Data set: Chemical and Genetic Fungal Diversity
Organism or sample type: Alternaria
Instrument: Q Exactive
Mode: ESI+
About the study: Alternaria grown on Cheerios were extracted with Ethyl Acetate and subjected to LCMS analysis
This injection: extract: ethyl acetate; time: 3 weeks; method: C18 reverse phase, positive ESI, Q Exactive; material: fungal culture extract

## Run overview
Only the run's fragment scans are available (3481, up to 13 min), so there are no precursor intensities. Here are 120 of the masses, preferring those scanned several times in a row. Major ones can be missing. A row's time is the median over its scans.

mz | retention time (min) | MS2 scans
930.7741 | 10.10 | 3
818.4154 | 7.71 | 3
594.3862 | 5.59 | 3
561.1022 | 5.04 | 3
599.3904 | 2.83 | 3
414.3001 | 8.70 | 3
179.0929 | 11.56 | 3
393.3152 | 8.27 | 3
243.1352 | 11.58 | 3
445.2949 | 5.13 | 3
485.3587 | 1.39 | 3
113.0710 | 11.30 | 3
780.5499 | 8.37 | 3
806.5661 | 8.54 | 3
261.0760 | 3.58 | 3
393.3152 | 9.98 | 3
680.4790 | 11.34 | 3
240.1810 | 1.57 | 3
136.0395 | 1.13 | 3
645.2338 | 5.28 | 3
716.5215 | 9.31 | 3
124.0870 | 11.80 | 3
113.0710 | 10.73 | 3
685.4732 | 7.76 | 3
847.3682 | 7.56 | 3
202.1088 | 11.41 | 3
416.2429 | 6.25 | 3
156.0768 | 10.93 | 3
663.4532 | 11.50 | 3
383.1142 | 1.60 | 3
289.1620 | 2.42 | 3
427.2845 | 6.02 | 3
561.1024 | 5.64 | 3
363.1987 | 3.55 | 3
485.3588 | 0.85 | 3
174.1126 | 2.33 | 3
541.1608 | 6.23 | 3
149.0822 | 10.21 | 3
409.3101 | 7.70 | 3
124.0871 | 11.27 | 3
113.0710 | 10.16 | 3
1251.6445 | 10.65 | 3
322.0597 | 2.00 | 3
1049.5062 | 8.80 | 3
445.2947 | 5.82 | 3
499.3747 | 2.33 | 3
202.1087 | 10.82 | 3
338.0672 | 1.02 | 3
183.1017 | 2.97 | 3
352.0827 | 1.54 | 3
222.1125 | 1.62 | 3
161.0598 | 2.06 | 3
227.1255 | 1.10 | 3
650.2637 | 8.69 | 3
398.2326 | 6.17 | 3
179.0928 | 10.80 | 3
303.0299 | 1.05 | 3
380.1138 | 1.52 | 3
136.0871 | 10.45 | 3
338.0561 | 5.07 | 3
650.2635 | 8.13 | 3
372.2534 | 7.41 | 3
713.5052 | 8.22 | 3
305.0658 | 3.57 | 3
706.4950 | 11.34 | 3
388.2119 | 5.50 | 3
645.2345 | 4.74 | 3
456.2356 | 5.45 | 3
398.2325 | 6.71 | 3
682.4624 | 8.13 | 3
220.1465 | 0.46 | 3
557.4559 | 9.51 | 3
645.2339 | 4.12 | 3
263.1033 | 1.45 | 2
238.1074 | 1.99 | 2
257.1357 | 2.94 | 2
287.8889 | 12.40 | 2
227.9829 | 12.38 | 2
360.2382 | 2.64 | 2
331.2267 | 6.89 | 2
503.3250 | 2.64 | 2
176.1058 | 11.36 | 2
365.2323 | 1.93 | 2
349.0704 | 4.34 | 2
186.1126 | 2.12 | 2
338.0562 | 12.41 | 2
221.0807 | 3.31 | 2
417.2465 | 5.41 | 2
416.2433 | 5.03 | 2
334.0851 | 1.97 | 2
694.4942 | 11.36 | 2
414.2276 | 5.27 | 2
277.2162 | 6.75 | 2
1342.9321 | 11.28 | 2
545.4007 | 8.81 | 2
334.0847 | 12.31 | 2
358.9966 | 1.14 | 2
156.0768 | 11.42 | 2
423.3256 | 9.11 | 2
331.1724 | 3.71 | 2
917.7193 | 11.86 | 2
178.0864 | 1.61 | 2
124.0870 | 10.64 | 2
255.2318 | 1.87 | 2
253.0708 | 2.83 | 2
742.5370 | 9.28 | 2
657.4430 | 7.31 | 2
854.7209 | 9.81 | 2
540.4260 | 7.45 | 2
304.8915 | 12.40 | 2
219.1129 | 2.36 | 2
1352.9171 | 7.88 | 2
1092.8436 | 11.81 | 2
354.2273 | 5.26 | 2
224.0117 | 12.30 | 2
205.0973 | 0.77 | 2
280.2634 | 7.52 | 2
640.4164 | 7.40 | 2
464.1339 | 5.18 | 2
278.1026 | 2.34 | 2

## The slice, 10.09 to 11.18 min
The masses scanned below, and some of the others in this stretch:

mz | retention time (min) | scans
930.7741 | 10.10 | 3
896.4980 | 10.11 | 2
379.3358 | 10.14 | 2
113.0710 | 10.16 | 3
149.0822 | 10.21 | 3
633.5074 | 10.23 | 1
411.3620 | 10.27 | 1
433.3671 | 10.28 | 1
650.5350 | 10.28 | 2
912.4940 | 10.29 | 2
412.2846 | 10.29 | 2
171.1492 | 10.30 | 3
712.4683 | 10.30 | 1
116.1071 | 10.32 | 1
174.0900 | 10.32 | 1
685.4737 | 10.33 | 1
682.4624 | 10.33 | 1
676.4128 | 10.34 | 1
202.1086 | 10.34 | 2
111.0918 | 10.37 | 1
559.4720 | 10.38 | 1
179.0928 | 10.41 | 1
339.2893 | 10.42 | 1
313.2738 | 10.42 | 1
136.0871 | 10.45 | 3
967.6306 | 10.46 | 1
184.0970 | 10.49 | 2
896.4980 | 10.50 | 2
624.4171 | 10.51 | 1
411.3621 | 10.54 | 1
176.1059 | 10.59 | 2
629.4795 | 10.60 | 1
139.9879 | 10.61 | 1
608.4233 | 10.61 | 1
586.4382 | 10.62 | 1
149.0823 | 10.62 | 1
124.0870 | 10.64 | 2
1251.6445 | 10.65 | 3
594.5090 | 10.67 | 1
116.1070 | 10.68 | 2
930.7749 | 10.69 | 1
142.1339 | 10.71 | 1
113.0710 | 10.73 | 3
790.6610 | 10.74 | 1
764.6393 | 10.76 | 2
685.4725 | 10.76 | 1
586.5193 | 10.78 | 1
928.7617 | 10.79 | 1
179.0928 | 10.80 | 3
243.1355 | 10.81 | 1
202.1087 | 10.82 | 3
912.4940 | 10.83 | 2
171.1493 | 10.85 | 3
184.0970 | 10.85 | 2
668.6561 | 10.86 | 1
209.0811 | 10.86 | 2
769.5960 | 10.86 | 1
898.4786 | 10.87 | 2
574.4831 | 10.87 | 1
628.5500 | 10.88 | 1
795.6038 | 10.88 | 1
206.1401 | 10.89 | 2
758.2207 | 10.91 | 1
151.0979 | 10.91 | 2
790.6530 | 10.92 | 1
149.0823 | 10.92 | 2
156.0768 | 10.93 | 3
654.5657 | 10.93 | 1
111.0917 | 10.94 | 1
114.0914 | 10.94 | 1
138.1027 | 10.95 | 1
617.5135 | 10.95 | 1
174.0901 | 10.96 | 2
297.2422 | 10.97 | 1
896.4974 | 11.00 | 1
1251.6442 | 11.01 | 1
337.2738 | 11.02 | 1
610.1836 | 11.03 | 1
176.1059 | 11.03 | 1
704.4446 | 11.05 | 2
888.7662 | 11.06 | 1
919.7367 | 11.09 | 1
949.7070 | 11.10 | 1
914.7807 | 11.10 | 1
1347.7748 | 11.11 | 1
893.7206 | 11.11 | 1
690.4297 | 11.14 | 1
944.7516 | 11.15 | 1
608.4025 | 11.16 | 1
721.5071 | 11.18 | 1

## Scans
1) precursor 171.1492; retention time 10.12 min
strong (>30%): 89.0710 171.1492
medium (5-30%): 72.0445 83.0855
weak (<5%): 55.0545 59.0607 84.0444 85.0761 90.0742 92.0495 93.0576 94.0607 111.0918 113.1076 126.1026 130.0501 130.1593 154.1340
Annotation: C9H19N2O+; most likely C9H18N2O as [M+H]+. No structure assigned.
Structure candidates for C9H18N2O [M+H]+, most likely first:
3-Cyclohexyl-1,1-dimethylurea, CN(C)C(=O)NC1CCCCC1: 28%
other: 72%
Assigned peaks:
72.0445 C3H6NO+
83.0855 C6H11+
89.0710 C3H9N2O+
171.1492 precursor

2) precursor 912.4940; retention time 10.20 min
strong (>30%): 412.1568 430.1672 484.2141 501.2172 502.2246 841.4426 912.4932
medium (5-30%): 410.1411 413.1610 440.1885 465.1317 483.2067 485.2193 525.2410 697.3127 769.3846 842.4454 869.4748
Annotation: Tentative composition C46H74NO17+. This ion alone may not settle the call.
Assigned peaks:
410.1411 C16H26O12+•
465.1317 C29H21O6+
483.2067 C20H35O13+
501.2172 C20H37O14+
525.2410 C19H41O16+
697.3127 C30H51NO17+•
841.4426 C42H67NO16+•
869.4748 C44H71NO16+•
912.4932 precursor

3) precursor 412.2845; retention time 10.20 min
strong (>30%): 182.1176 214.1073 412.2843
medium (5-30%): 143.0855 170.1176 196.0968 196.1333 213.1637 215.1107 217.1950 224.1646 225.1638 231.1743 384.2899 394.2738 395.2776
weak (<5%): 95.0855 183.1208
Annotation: Ion formula C26H38NO3+; adduct and structure open. Class: Prenol lipids.
Assigned peaks:
95.0855 C7H11+
143.0855 C11H11+
170.1176 C9H16NO2+
182.1176 C10H16NO2+
196.0968 C10H14NO3+
196.1333 C11H18NO2+
213.1637 C16H21+
217.1950 C16H25+
224.1646 C13H22NO2+
225.1638 C17H21+
231.1743 C16H23O+
384.2899 C25H38NO2+
394.2738 C26H36NO2+
412.2843 precursor

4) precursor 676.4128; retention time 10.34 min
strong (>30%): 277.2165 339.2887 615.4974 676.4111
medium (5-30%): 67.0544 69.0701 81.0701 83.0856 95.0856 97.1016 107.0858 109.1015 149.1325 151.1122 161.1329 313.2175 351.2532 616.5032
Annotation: By mass alone: 161.1329 C12H17+, 151.1122 C10H15O+, 149.1325 C11H17+, 109.1015 C8H13+, 107.0858 C8H11+, 97.1016 C7H13+, 95.0856 C7H11+, 83.0856 C6H11+, 81.0701 C6H9+, 69.0701 C5H9+, 67.0544 C5H7+.

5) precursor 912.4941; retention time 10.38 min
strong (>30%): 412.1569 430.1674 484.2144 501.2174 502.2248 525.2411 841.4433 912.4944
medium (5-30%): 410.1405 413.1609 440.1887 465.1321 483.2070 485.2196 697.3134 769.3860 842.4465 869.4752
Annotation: Unassigned.

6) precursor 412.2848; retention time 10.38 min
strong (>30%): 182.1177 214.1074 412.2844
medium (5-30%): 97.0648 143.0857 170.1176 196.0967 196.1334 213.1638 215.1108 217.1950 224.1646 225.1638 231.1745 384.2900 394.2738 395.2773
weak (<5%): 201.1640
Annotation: Ion formula C26H38NO3+; adduct and structure open.
Assigned peaks:
97.0648 C6H9O+
143.0857 C11H11+
170.1176 C9H16NO2+
182.1177 C10H16NO2+
196.0967 C10H14NO3+
196.1334 C11H18NO2+
201.1640 C15H21+
213.1638 C16H21+
217.1950 C16H25+
224.1646 C13H22NO2+
225.1638 C17H21+
231.1745 C16H23O+
384.2900 C25H38NO2+
394.2738 C26H36NO2+
412.2844 precursor

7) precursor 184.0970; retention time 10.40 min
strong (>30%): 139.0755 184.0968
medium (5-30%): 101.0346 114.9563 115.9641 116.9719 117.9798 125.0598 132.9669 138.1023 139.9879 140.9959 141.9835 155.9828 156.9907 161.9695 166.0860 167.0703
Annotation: Ion formula C9H14NO3+; adduct and structure open.

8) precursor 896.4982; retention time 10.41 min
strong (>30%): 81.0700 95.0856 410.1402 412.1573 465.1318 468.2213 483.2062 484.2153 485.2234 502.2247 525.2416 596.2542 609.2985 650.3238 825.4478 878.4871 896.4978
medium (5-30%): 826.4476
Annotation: Neutral losses: H2O to 878.4871. By mass alone: 95.0856 C7H11+, 81.0700 C6H9+.

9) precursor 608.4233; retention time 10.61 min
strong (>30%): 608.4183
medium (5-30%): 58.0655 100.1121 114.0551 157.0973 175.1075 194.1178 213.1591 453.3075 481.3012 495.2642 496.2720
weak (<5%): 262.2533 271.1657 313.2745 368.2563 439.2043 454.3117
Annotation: By mass alone: 157.0973 C7H13N2O2+, 114.0551 C5H8NO2+, 100.1121 C6H14N+, 58.0655 C3H8N+.

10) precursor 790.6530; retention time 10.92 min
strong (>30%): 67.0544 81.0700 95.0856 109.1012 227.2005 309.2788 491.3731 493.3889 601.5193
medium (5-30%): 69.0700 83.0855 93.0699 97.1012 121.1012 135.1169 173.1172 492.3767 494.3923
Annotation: Tentative composition C48H88NO7+.
Assigned peaks:
67.0544 C5H7+
69.0700 C5H9+
81.0700 C6H9+
83.0855 C6H11+
93.0699 C7H9+
95.0856 C7H11+
97.1012 C7H13+
109.1012 C8H13+
121.1012 C9H13+
135.1169 C10H15+
173.1172 C9H17O3+
227.2005 C14H27O2+
309.2788 C20H37O2+
491.3731 C30H51O5+
493.3889 C30H53O5+
601.5193 C39H69O4+

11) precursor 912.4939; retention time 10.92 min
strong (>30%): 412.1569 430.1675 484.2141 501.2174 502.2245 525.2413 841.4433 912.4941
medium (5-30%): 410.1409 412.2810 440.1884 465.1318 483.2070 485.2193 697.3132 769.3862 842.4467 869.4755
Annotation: No confident match or formula.

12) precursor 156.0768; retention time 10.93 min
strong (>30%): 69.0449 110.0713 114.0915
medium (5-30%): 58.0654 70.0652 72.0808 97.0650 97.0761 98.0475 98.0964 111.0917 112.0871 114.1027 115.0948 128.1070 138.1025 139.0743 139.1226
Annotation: [M+H]+ of C6H9N3O2; best candidate, uncertain: histidine, NC(Cc1c[nH]cn1)C(=O)O.
Structure candidates for C6H9N3O2 [M+H]+, most likely first:
histidine, NC(Cc1c[nH]cn1)C(=O)O: 58%
other: 42%
Assigned peaks:
58.0654 C3H8N+
69.0449 C3H5N2+
70.0652 C4H8N+
72.0808 C4H10N+
97.0761 C5H9N2+
110.0713 C5H8N3+
112.0871 C5H10N3+
139.0743 C6H9N3O+•

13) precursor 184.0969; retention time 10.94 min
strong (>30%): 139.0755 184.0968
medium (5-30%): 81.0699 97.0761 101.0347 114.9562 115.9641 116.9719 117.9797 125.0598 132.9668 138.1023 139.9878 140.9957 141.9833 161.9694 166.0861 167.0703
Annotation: Ion formula C9H14NO3+; adduct and structure open.

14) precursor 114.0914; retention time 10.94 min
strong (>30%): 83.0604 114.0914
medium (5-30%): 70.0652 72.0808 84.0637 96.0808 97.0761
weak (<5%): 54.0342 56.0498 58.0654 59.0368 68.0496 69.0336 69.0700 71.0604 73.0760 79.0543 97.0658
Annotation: C6H12NO+; most likely C6H11NO as [M+H]+. No structure assigned.

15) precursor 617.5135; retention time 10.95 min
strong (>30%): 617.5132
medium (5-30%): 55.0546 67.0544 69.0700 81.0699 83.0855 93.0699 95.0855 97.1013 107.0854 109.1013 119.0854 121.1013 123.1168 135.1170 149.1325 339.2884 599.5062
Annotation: Tentative composition C39H69O5+.
Assigned peaks:
55.0546 C4H7+
67.0544 C5H7+
69.0700 C5H9+
81.0699 C6H9+
83.0855 C6H11+
93.0699 C7H9+
95.0855 C7H11+
97.1013 C7H13+
107.0854 C8H11+
109.1013 C8H13+
119.0854 C9H11+
121.1013 C9H13+
123.1168 C9H15+
135.1170 C10H15+
149.1325 C11H17+
339.2884 C21H39O3+
617.5132 precursor

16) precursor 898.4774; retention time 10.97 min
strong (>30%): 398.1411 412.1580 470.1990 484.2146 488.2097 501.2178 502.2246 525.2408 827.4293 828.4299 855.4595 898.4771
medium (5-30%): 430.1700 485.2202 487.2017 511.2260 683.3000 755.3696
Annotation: No confident match or formula.

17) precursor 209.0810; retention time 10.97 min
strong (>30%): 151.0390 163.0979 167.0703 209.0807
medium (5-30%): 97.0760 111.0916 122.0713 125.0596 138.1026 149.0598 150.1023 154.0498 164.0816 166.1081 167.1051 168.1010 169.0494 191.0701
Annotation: C11H13O4+; most likely C11H12O4 as [M+H]+. No structure assigned.
Assigned peaks:
125.0596 C7H9O2+
149.0598 C9H9O2+
151.0390 C8H7O3+
167.0703 C9H11O3+
169.0494 C8H9O4+
191.0701 C11H11O3+
209.0807 precursor

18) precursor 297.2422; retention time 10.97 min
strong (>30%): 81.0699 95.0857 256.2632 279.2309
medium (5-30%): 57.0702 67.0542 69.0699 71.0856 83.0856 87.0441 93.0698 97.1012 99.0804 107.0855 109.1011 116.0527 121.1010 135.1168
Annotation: Ion formula C18H33O3+; adduct and structure open.
Assigned peaks:
57.0702 C4H9+
67.0542 C5H7+
69.0699 C5H9+
71.0856 C5H11+
81.0699 C6H9+
83.0856 C6H11+
87.0441 C4H7O2+
93.0698 C7H9+
95.0857 C7H11+
97.1012 C7H13+
99.0804 C6H11O+
107.0855 C8H11+
109.1011 C8H13+
121.1010 C9H13+
135.1168 C10H15+
279.2309 C18H31O2+

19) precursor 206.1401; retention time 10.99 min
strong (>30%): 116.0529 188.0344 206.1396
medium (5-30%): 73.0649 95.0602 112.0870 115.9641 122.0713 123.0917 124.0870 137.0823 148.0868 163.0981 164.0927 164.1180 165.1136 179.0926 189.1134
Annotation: Ion formula C10H16N5+; adduct and structure open. This ion alone may not settle the call.

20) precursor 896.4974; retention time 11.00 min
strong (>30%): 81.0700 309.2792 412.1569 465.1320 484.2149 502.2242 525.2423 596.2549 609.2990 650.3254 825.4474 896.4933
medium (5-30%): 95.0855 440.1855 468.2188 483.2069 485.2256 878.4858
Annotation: Neutral losses: H2O to 878.4858. By mass alone: 95.0855 C7H11+, 81.0700 C6H9+.

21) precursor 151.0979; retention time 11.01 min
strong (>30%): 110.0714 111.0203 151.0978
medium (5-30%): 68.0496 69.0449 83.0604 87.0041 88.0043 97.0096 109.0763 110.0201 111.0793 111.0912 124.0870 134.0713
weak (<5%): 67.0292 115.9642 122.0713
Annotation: Tentative composition C7H11N4+. Some main peaks are unassigned, so the spectrum may be mixed.

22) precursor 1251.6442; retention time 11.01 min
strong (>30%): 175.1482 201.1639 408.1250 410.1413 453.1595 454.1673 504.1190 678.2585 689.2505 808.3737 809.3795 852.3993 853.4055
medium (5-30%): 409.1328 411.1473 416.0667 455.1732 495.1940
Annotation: No annotation.

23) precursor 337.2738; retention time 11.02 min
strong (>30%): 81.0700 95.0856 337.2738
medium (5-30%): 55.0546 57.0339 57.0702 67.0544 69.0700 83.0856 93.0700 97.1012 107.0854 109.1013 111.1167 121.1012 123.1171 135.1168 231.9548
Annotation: A weak lead: MG 18:2, C21H38O4, [M+H-H2O]+.
Assigned peaks:
55.0546 C4H7+
57.0339 C3H5O+
57.0702 C4H9+
67.0544 C5H7+
69.0700 C5H9+
81.0700 C6H9+
83.0856 C6H11+
93.0700 C7H9+
95.0856 C7H11+
97.1012 C7H13+
107.0854 C8H11+
109.1013 C8H13+
111.1167 C8H15+
121.1012 C9H13+
123.1171 C9H15+
135.1168 C10H15+
337.2738 precursor

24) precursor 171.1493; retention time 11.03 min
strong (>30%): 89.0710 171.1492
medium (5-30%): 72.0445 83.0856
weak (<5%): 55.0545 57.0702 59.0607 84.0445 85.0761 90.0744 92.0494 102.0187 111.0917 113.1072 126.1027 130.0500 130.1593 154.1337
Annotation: C9H19N2O+; most likely C9H18N2O as [M+H]+. No structure assigned.
Structure candidates for C9H18N2O [M+H]+, most likely first:
3-Cyclohexyl-1,1-dimethylurea, CN(C)C(=O)NC1CCCCC1: 27%
other: 73%
Assigned peaks:
55.0545 C4H7+
72.0445 C3H6NO+
83.0856 C6H11+
89.0710 C3H9N2O+
171.1492 precursor

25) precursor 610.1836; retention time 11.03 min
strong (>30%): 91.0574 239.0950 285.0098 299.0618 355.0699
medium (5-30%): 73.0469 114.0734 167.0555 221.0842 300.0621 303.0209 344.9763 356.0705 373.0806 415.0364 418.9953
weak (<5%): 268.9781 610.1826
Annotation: Reads as siloxane background ion.

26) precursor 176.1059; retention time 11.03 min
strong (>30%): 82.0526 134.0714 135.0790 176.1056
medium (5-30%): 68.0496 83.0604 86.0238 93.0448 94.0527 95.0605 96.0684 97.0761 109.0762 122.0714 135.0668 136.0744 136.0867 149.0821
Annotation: By mass alone: 149.0821 C7H9N4+, 136.0867 C7H10N3+, 135.0668 C6H7N4+, 134.0714 C7H8N3+, 122.0714 C6H8N3+, 109.0762 C6H9N2+, 68.0496 C4H6N+.

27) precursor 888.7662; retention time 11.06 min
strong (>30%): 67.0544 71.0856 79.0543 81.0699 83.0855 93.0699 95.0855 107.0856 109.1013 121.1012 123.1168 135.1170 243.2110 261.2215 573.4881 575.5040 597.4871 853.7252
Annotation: Tentative composition C55H102NO7+.
Assigned peaks:
67.0544 C5H7+
71.0856 C5H11+
79.0543 C6H7+
81.0699 C6H9+
83.0855 C6H11+
93.0699 C7H9+
95.0855 C7H11+
107.0856 C8H11+
109.1013 C8H13+
121.1012 C9H13+
123.1168 C9H15+
135.1170 C10H15+
243.2110 C18H27+
261.2215 C18H29O+
573.4881 C37H65O4+
575.5040 C37H67O4+
853.7252 C55H97O6+

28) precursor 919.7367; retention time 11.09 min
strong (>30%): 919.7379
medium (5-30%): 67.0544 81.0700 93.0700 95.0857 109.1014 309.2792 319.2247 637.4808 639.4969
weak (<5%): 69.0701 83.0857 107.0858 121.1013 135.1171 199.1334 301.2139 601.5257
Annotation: C57H100NaO7+; most likely C57H100O7 as [M+Na]+. No structure assigned.
Assigned peaks:
67.0544 C5H7+
69.0701 C5H9+
81.0700 C6H9+
83.0857 C6H11+
93.0700 C7H9+
95.0857 C7H11+
107.0858 C8H11+
109.1014 C8H13+
121.1013 C9H13+
135.1171 C10H15+
199.1334 C11H19O3+
301.2139 C18H30NaO2+
309.2792 C20H37O2+
319.2247 C18H32NaO3+
919.7379 precursor

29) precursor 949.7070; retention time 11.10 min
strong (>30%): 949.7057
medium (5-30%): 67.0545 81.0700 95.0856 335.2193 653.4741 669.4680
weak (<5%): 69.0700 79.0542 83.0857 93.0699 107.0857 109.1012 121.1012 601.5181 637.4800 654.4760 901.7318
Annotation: By mass alone: 121.1012 C9H13+, 109.1012 C8H13+, 107.0857 C8H11+, 95.0856 C7H11+, 93.0699 C7H9+, 83.0857 C6H11+, 81.0700 C6H9+, 79.0542 C6H7+, 69.0700 C5H9+, 67.0545 C5H7+.

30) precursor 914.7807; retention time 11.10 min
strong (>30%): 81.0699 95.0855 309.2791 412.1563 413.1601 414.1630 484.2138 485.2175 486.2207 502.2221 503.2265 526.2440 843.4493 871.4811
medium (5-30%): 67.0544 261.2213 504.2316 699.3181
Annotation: Appears at about the same time as scan 28, and the two masses fit one molecule, C57H100O7, as [M+Na]+ there and [M+NH4]+ here. That would make the ion C57H104NO7+.

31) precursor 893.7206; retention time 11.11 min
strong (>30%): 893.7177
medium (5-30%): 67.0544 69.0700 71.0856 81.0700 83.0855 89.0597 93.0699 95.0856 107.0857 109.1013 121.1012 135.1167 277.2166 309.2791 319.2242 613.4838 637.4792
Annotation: Tentative composition C55H98NaO7+.
Assigned peaks:
67.0544 C5H7+
69.0700 C5H9+
71.0856 C5H11+
81.0700 C6H9+
83.0855 C6H11+
93.0699 C7H9+
95.0856 C7H11+
107.0857 C8H11+
109.1013 C8H13+
121.1012 C9H13+
135.1167 C10H15+
277.2166 C18H29O2+
309.2791 C20H37O2+
319.2242 C18H32NaO3+
613.4838 C39H65O5+
637.4792 C39H66NaO5+
893.7177 precursor

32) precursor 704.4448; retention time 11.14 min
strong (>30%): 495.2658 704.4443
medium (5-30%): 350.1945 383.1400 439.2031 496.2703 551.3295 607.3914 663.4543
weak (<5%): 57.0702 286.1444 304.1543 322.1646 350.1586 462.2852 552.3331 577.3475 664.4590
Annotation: Ion formula C36H63N3NaO9+; adduct and structure open.

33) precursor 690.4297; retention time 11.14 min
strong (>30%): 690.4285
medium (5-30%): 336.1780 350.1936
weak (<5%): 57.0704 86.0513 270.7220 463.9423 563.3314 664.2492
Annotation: C35H61N3NaO9+; most likely C35H61N3O9 as [M+Na]+. No structure assigned.
Structure candidates for C35H61N3O9 [M+Na]+, most likely first:
Enniatin A1, CCC(C)C1C(=O)OC(C(C)C)C(=O)N(C)C(C(C)CC)C(=O)OC(C(C)C)C(=O)N(C)C(C(C)C)C(=O)OC(C(C)C)C(=O)N1C: 18%
CCC(C)C1C(=O)OC(C(C)C)C(=O)N(C)C(CC(C)C)C(=O)OC(C(C)C)C(=O)N(C)C(C(C)C)C(=O)OC(C(C)C)C(=O)N1C: 13%
CCC(C)C1OC(=O)C(C(C)C)N(C)C(=O)C(C(C)C)OC(=O)C(CC(C)C)N(C)C(=O)C(C(C)C)OC(=O)C(C(C)C)N(C)C1=O: 8%
CCC(C)C1OC(=O)C(CC(C)C)N(C)C(=O)C(C(C)C)OC(=O)C(C(C)C)N(C)C(=O)C(C(C)C)OC(=O)C(C(C)C)N(C)C1=O: 6%
other: 55%
Assigned peaks:
57.0704 C4H9+
690.4285 precursor

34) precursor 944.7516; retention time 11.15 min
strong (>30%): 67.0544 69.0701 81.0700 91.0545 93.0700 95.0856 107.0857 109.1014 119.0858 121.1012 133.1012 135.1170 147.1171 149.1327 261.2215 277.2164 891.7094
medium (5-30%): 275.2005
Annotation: By mass alone: 149.1327 C11H17+, 147.1171 C11H15+, 135.1170 C10H15+, 133.1012 C10H13+, 121.1012 C9H13+, 119.0858 C9H11+, 109.1014 C8H13+, 107.0857 C8H11+, 95.0856 C7H11+, 93.0700 C7H9+, 91.0545 C7H7+, 81.0700 C6H9+, 69.0701 C5H9+, 67.0544 C5H7+.

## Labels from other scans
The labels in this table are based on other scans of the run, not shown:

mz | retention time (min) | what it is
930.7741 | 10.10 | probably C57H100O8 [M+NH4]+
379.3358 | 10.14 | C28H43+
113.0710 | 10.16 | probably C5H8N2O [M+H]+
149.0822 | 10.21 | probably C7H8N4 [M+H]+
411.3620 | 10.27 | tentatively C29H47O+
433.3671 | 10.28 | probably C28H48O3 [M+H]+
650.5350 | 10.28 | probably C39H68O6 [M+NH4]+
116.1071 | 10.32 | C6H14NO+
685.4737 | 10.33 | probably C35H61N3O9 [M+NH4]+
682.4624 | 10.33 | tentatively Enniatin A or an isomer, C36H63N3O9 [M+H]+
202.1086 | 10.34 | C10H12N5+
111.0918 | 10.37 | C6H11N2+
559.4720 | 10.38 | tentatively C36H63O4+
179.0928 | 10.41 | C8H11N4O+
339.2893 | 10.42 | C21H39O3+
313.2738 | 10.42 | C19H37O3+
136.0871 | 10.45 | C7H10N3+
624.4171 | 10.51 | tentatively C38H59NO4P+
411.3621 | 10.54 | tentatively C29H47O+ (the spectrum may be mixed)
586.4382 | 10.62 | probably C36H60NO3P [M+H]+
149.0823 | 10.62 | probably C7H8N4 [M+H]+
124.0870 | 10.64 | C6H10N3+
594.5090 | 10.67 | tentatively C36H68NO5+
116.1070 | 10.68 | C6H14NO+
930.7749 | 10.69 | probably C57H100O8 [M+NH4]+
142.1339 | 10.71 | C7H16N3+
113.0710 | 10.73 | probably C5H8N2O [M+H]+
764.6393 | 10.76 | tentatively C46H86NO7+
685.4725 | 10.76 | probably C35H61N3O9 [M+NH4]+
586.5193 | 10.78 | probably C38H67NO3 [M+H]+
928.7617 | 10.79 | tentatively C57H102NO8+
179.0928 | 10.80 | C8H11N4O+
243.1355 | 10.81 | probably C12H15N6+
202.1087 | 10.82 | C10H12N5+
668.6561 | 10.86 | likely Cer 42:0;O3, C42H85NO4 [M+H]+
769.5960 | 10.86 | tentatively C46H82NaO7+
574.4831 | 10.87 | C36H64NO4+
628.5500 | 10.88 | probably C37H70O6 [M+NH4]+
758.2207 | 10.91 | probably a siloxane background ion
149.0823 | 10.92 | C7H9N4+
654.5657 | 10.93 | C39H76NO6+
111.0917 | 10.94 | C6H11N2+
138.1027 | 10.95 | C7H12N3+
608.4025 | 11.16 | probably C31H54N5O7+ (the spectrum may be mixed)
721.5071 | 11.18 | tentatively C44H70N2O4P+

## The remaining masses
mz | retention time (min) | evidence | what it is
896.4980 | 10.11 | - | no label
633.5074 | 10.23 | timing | probably [M+H]+ of the molecule that gives 650.5350 (C39H68O6)
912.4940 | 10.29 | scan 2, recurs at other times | tentatively C46H74NO17+ (perhaps background, or a peak's tail)
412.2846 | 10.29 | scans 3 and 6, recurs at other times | C26H38NO3+ (perhaps background, or a peak's tail)
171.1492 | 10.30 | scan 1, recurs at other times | probably C9H18N2O [M+H]+ (perhaps background, or a peak's tail)
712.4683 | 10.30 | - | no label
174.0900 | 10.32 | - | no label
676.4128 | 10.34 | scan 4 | no label
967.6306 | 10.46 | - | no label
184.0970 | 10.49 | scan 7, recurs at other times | probably C9H14NO3+ (perhaps background, or a peak's tail)
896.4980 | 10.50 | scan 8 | no label
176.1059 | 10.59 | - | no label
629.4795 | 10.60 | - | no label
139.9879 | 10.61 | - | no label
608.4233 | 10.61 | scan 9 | no label
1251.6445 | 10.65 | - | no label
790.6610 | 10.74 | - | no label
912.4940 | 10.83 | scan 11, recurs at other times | no label (perhaps background, or a peak's tail)
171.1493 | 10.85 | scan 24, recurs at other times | probably C9H18N2O [M+H]+ (perhaps background, or a peak's tail)
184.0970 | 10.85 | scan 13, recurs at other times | probably C9H14NO3+ (perhaps background, or a peak's tail)
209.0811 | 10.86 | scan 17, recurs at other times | probably C11H12O4 [M+H]+ (perhaps background, or a peak's tail)
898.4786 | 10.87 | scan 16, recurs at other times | no label (perhaps background, or a peak's tail)
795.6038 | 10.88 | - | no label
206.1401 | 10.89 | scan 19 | probably C10H16N5+
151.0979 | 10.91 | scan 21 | tentatively C7H11N4+ (the spectrum may be mixed)
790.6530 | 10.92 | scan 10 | tentatively C48H88NO7+
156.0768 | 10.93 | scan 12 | tentatively histidine, C6H9N3O2 [M+H]+
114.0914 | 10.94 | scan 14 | probably C6H11NO [M+H]+
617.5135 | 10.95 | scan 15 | tentatively C39H69O5+
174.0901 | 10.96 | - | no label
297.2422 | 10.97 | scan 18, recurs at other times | C18H33O3+ (perhaps background, or a peak's tail)
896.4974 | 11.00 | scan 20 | no label
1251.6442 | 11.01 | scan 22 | no label
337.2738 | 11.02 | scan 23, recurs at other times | tentatively MG 18:2, C21H38O4 [M+H-H2O]+ (perhaps background, or a peak's tail)
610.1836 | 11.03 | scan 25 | probably a siloxane background ion
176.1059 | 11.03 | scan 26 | no label
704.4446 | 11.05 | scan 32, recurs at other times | probably C36H63N3NaO9+ (perhaps background, or a peak's tail)
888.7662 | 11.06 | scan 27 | tentatively C55H102NO7+
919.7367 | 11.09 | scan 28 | probably C57H100O7 [M+Na]+
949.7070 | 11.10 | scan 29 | no label
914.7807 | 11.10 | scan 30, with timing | probably [M+NH4]+ of the molecule that gives 919.7367 (C57H100O7)
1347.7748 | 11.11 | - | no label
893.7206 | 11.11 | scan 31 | tentatively C55H98NaO7+
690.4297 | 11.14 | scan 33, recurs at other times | probably C35H61N3O9 [M+Na]+ (perhaps background, or a peak's tail)
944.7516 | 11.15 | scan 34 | no label

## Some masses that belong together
- At 10.28 min, 2 masses probably come from one molecule, C39H68O6: 650.5350 [M+NH4]+ and 633.5074 [M+H]+.
- At 11.09 min, 2 masses probably come from one molecule, C57H100O7: 919.7367 [M+Na]+ and 914.7807 [M+NH4]+.